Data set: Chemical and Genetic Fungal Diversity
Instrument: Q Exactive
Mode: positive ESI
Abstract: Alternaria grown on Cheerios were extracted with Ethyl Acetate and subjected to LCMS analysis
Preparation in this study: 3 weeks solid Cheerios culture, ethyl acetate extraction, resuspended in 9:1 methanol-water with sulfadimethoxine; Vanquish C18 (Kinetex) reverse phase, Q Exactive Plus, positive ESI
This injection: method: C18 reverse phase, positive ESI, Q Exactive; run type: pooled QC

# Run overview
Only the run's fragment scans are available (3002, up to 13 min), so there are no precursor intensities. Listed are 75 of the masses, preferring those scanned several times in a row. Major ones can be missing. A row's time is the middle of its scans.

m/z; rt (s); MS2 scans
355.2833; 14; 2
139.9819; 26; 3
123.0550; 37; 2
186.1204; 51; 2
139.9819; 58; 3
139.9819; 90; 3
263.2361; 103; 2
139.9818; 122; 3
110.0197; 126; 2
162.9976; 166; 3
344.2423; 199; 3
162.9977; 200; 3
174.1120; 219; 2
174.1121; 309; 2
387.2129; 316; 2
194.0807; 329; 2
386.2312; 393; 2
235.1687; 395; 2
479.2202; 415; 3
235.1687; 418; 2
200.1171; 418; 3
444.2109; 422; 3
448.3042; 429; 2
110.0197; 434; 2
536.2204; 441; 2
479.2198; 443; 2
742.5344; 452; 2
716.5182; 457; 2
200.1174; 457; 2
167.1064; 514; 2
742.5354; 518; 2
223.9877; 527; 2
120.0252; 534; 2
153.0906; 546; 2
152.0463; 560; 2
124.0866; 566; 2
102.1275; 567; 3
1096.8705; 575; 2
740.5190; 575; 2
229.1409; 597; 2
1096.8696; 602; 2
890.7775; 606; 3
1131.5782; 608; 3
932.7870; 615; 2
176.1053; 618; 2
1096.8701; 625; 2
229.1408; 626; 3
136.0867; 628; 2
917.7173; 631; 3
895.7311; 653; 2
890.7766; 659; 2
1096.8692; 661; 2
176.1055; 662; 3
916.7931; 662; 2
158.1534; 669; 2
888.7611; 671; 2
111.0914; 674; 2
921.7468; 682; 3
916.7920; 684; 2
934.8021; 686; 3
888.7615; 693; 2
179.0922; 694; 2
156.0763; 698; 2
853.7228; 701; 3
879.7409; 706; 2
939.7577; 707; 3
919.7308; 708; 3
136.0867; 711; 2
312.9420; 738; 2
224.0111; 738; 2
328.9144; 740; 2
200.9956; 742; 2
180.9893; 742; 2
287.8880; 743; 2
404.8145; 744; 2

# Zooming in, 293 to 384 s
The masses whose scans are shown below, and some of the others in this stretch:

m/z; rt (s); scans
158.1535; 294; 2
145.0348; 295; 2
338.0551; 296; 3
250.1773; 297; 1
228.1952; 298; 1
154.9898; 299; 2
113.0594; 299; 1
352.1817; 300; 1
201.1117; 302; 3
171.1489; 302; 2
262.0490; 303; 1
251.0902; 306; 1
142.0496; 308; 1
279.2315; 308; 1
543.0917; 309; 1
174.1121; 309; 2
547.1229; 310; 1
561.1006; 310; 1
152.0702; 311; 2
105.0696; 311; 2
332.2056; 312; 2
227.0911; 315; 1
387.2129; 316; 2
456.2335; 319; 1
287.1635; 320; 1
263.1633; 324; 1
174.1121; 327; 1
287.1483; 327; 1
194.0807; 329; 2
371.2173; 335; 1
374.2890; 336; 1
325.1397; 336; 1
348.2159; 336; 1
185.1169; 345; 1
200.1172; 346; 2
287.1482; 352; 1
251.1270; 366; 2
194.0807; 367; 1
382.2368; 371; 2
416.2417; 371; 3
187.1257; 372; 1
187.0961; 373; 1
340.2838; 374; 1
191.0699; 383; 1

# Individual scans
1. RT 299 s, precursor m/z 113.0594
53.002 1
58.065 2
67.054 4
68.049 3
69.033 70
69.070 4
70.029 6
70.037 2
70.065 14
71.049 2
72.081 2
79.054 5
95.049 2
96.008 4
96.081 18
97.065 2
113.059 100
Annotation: Small ions: 79.054 C6H7+, 70.029 C3H4NO+, 69.070 C5H9+, 69.033 C4H5O+, 67.054 C5H7+.

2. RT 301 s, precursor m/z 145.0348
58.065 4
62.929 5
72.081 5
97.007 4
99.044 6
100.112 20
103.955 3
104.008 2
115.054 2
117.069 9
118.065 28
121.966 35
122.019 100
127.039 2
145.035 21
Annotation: Small ions: 99.044 C5H7O2+.

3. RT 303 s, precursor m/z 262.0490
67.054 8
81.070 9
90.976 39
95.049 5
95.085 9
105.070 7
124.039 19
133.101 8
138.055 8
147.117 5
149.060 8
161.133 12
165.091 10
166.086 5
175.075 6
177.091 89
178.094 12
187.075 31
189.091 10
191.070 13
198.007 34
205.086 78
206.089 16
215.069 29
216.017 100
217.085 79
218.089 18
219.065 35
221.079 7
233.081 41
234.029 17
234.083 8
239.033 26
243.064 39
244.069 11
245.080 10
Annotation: Likely calcium adduct ion: CaC7H15N4O2Cl+. Estimated probability 0.64.

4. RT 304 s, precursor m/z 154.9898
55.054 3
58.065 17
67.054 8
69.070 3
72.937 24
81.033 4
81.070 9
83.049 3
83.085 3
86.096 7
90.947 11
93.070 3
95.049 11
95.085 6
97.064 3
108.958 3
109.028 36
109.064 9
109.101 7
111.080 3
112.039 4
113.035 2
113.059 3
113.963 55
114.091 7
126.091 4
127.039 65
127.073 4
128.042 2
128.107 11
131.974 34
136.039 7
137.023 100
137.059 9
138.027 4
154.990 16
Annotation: Likely iron adduct ion: FeC4H7N2O+. This scan alone may not settle the call. Estimated probability 0.91.

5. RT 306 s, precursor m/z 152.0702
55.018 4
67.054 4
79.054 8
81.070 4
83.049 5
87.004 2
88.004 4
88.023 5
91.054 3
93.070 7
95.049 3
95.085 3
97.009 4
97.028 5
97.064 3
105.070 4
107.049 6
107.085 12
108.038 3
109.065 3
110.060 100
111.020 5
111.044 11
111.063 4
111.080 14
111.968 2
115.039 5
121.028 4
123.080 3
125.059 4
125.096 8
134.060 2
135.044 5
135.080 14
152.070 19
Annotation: Likely formula C8H9NO2 ([M+H]+, ion C8H10NO2+). Estimated probability 0.82.
Structure candidates for C8H9NO2 [M+H]+, most likely first:
Acetaminophen, CC(=O)Nc1ccc(O)cc1 0.31
3-Acetamidophenol, CC(=O)Nc1cccc(O)c1 0.08
not listed 0.61
Peak assignments:
152.070: C8H10NO2+ (precursor)
135.044: C8H7O2+
111.044: C6H7O2+
110.060: C6H8NO+
107.049: C7H7O+
97.028: C5H5O2+
93.070: C7H9+
83.049: C5H7O+
81.070: C6H9+
79.054: C6H7+
67.054: C5H7+
55.018: C3H3O+

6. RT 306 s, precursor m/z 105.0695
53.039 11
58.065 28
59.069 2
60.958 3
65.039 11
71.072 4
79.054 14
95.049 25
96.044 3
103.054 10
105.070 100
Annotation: Ion formula C8H9+; adduct and structure open.

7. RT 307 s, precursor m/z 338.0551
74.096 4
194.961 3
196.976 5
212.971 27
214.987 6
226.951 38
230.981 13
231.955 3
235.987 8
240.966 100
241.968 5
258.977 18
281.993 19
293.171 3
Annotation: Reads as inorganic or metal-containing ion. Estimated probability 0.80.

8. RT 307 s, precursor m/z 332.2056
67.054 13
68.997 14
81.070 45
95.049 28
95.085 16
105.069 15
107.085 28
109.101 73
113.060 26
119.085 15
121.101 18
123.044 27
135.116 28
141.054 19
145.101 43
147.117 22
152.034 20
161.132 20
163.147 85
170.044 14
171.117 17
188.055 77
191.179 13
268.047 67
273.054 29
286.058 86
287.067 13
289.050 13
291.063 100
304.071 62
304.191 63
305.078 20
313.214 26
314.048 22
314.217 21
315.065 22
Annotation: Best ion formula, uncertain: C16H30NO6+. This scan alone may not settle the call. Estimated probability 0.82.
Peak assignments:
191.179: C14H23+
188.055: C7H10NO5+
171.117: C13H15+
170.044: C7H8NO4+
163.147: C12H19+
161.132: C12H17+
152.034: C7H6NO3+
147.117: C11H15+
145.101: C11H13+
141.054: C7H9O3+
135.116: C10H15+
123.044: C7H7O2+
121.101: C9H13+
119.085: C9H11+
113.060: C6H9O2+
109.101: C8H13+
107.085: C8H11+
105.069: C8H9+
95.085: C7H11+
95.049: C6H7O+
81.070: C6H9+
68.997: C3HO2+
67.054: C5H7+

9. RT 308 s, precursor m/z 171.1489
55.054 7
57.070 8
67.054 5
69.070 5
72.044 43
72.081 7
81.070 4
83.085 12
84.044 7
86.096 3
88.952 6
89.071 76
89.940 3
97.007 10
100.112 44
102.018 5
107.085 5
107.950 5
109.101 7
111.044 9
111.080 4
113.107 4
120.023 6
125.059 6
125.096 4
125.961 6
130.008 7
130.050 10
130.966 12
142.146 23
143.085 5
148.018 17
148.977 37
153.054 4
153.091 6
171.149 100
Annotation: Likely formula C9H18N2O ([M+H]+, ion C9H19N2O+). Estimated probability 0.86.
Peak assignments:
171.149: C9H19N2O+ (precursor)
125.096: C8H13O+
113.107: C6H13N2+
111.080: C7H11O+
109.101: C8H13+
107.085: C8H11+
100.112: C6H14N+
89.071: C3H9N2O+
86.096: C5H12N+
84.044: C4H6NO+
83.085: C6H11+
81.070: C6H9+
72.081: C4H10N+
72.044: C3H6NO+
69.070: C5H9+
67.054: C5H7+
57.070: C4H9+
55.054: C4H7+

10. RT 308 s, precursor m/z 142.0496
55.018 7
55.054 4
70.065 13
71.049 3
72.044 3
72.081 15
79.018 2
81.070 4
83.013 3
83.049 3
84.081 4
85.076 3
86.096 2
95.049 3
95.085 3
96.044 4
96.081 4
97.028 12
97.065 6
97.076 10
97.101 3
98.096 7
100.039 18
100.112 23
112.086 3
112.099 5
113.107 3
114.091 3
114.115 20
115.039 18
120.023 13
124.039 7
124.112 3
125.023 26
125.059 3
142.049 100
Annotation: Ion formula C6H8NO3+; adduct and structure open. This scan alone may not settle the call.

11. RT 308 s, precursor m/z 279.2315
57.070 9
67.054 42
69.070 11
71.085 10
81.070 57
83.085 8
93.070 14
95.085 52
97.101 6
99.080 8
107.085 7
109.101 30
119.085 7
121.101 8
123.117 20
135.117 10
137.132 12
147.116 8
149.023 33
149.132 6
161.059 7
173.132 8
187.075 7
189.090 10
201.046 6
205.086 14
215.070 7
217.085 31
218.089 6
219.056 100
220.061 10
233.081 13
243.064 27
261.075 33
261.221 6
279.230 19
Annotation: Ion formula C18H31O2+; adduct and structure open.

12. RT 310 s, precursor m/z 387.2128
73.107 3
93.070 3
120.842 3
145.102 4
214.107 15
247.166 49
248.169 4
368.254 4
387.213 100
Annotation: Likely formula C21H32O5 ([M+Na]+, ion C21H32NaO5+). This scan alone may not settle the call. Estimated probability 0.86.
Structure candidates for C21H32O5 [M+Na]+, most likely first:
Talarolutin B, CC1CC(=O)C2=C(O1)OC1(C)CCC3C(C)(C)C(O)CC(O)C3(C)C1C2 0.17
Tricycloalternarene E, CC(CO)CCCC(C)C1=CCC2(C)OC3=C(CC12O)C(=O)C(O)CC3 0.04
Tricycloalternarene 6b, CC(CCC(O)C(C)(C)O)C1=CCC2(C)OC3=C(CC12)C(=O)C(O)CC3 0.03
Tricycloalternarene 6a, CC(CCC(O)C(C)(C)O)C1=CCC2(C)OC3=C(CC12)C(=O)CCC3O 0.03
not listed 0.73
Peak assignments:
387.213: C21H32NaO5+ (precursor)
247.166: C14H24NaO2+
93.070: C7H9+

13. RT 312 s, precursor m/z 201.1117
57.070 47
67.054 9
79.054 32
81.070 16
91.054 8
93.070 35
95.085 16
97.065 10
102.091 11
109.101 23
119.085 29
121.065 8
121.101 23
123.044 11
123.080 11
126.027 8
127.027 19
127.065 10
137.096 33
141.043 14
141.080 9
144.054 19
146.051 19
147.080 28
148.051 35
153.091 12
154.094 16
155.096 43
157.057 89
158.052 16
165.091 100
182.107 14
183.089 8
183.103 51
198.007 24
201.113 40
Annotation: Likely formula C10H16O4 ([M+H]+, ion C10H17O4+). Estimated probability 0.80.
Peak assignments:
201.113: C10H17O4+ (precursor)
165.091: C10H13O2+
153.091: C9H13O2+
147.080: C10H11O+
137.096: C9H13O+
123.080: C8H11O+
123.044: C7H7O2+
121.101: C9H13+
121.065: C8H9O+
119.085: C9H11+
109.101: C8H13+
97.065: C6H9O+
95.085: C7H11+
93.070: C7H9+
91.054: C7H7+
81.070: C6H9+
79.054: C6H7+
67.054: C5H7+
57.070: C4H9+

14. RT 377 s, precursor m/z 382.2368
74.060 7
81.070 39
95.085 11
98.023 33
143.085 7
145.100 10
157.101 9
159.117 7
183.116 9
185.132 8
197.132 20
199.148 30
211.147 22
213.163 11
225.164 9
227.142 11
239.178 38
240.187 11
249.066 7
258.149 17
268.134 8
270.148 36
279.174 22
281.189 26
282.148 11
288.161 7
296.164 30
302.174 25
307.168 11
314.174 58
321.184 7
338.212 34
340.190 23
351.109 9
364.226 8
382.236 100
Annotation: Ion formula C24H32NO3+; adduct and structure open. Estimated probability 0.99.
Peak assignments:
382.236: C24H32NO3+ (precursor)
364.226: C24H30NO2+
340.190: C21H26NO3+
338.212: C22H28NO2+
321.184: C22H25O2+
314.174: C19H24NO3+
307.168: C21H23O2+
302.174: C18H24NO3+
296.164: C19H22NO2+
282.148: C18H20NO2+
281.189: C20H25O+
279.174: C20H23O+
270.148: C17H20NO2+
258.149: C16H20NO2+
240.187: C18H24+•
239.178: C18H23+
227.142: C16H19O+
225.164: C17H21+
213.163: C16H21+
211.147: C16H19+
199.148: C15H19+
197.132: C15H17+
185.132: C14H17+
183.116: C14H15+
159.117: C12H15+
157.101: C12H13+
145.100: C11H13+
143.085: C11H11+
98.023: C4H4NO2+
95.085: C7H11+
81.070: C6H9+
74.060: C3H8NO+

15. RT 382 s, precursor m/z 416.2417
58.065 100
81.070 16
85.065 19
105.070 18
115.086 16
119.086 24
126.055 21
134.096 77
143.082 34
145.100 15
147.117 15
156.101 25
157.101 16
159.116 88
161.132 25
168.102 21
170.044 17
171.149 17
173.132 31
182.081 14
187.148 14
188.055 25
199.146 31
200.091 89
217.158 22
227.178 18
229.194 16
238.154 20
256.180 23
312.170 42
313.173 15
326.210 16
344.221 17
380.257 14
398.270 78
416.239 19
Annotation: Likely formula C24H33NO5 ([M+H]+, ion C24H34NO5+). This scan alone may not settle the call. Estimated probability 0.80.
Peak assignments:
416.239: C24H34NO5+ (precursor)
344.221: C21H30NO3+
326.210: C21H28NO2+
229.194: C17H25+
227.178: C17H23+
217.158: C15H21O+
200.091: C9H14NO4+
188.055: C7H10NO5+
187.148: C14H19+
182.081: C9H12NO3+
173.132: C13H17+
170.044: C7H8NO4+
168.102: C9H14NO2+
161.132: C12H17+
159.116: C12H15+
157.101: C12H13+
156.101: C8H14NO2+
147.117: C11H15+
145.100: C11H13+
134.096: C9H12N+
126.055: C6H8NO2+
119.086: C9H11+
105.070: C8H9+
85.065: C5H9O+
81.070: C6H9+
58.065: C3H8N+

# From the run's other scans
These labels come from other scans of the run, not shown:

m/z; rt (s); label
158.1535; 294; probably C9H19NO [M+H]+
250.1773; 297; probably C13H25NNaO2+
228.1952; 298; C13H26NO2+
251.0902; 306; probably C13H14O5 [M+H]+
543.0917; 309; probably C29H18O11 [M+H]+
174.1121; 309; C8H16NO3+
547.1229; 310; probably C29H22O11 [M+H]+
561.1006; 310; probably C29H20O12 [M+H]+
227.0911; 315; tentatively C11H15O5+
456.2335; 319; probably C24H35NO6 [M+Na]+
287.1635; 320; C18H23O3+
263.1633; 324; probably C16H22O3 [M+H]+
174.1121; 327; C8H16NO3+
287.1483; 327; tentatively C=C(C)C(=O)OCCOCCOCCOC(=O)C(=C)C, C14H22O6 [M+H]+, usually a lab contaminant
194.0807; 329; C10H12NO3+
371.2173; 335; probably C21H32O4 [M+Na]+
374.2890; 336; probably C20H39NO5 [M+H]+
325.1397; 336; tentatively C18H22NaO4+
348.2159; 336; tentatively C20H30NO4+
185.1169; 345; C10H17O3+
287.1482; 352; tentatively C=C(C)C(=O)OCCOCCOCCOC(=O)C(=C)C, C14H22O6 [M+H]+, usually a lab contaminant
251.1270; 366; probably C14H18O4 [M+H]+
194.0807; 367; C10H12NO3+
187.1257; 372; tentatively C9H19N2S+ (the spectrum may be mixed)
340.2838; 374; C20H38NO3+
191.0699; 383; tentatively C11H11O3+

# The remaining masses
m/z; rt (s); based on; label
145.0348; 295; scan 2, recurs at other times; unlabelled (perhaps background, or a peak's tail)
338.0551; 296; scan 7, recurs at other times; probably an inorganic or metal-containing ion (perhaps background, or a peak's tail)
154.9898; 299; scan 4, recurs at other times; probably an iron adduct ion (perhaps background, or a peak's tail)
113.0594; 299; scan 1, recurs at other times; unlabelled (perhaps background, or a peak's tail)
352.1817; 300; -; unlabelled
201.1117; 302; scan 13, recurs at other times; probably C10H16O4 [M+H]+ (perhaps background, or a peak's tail)
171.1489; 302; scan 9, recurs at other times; probably C9H18N2O [M+H]+ (perhaps background, or a peak's tail)
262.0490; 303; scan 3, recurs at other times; probably a calcium adduct ion (perhaps background, or a peak's tail)
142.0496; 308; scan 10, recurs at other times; probably C6H8NO3+ (perhaps background, or a peak's tail)
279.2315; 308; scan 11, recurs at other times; probably C18H31O2+ (perhaps background, or a peak's tail)
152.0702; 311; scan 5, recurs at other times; probably C8H9NO2 [M+H]+ (perhaps background, or a peak's tail)
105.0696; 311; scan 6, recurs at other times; probably C8H9+ (perhaps background, or a peak's tail)
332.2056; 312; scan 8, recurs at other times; tentatively C16H30NO6+ (perhaps background, or a peak's tail)
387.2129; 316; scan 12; probably C21H32O5 [M+Na]+
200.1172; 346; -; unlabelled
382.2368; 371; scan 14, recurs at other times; C24H32NO3+ (perhaps background, or a peak's tail)
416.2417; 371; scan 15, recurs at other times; probably C24H33NO5 [M+H]+ (perhaps background, or a peak's tail)
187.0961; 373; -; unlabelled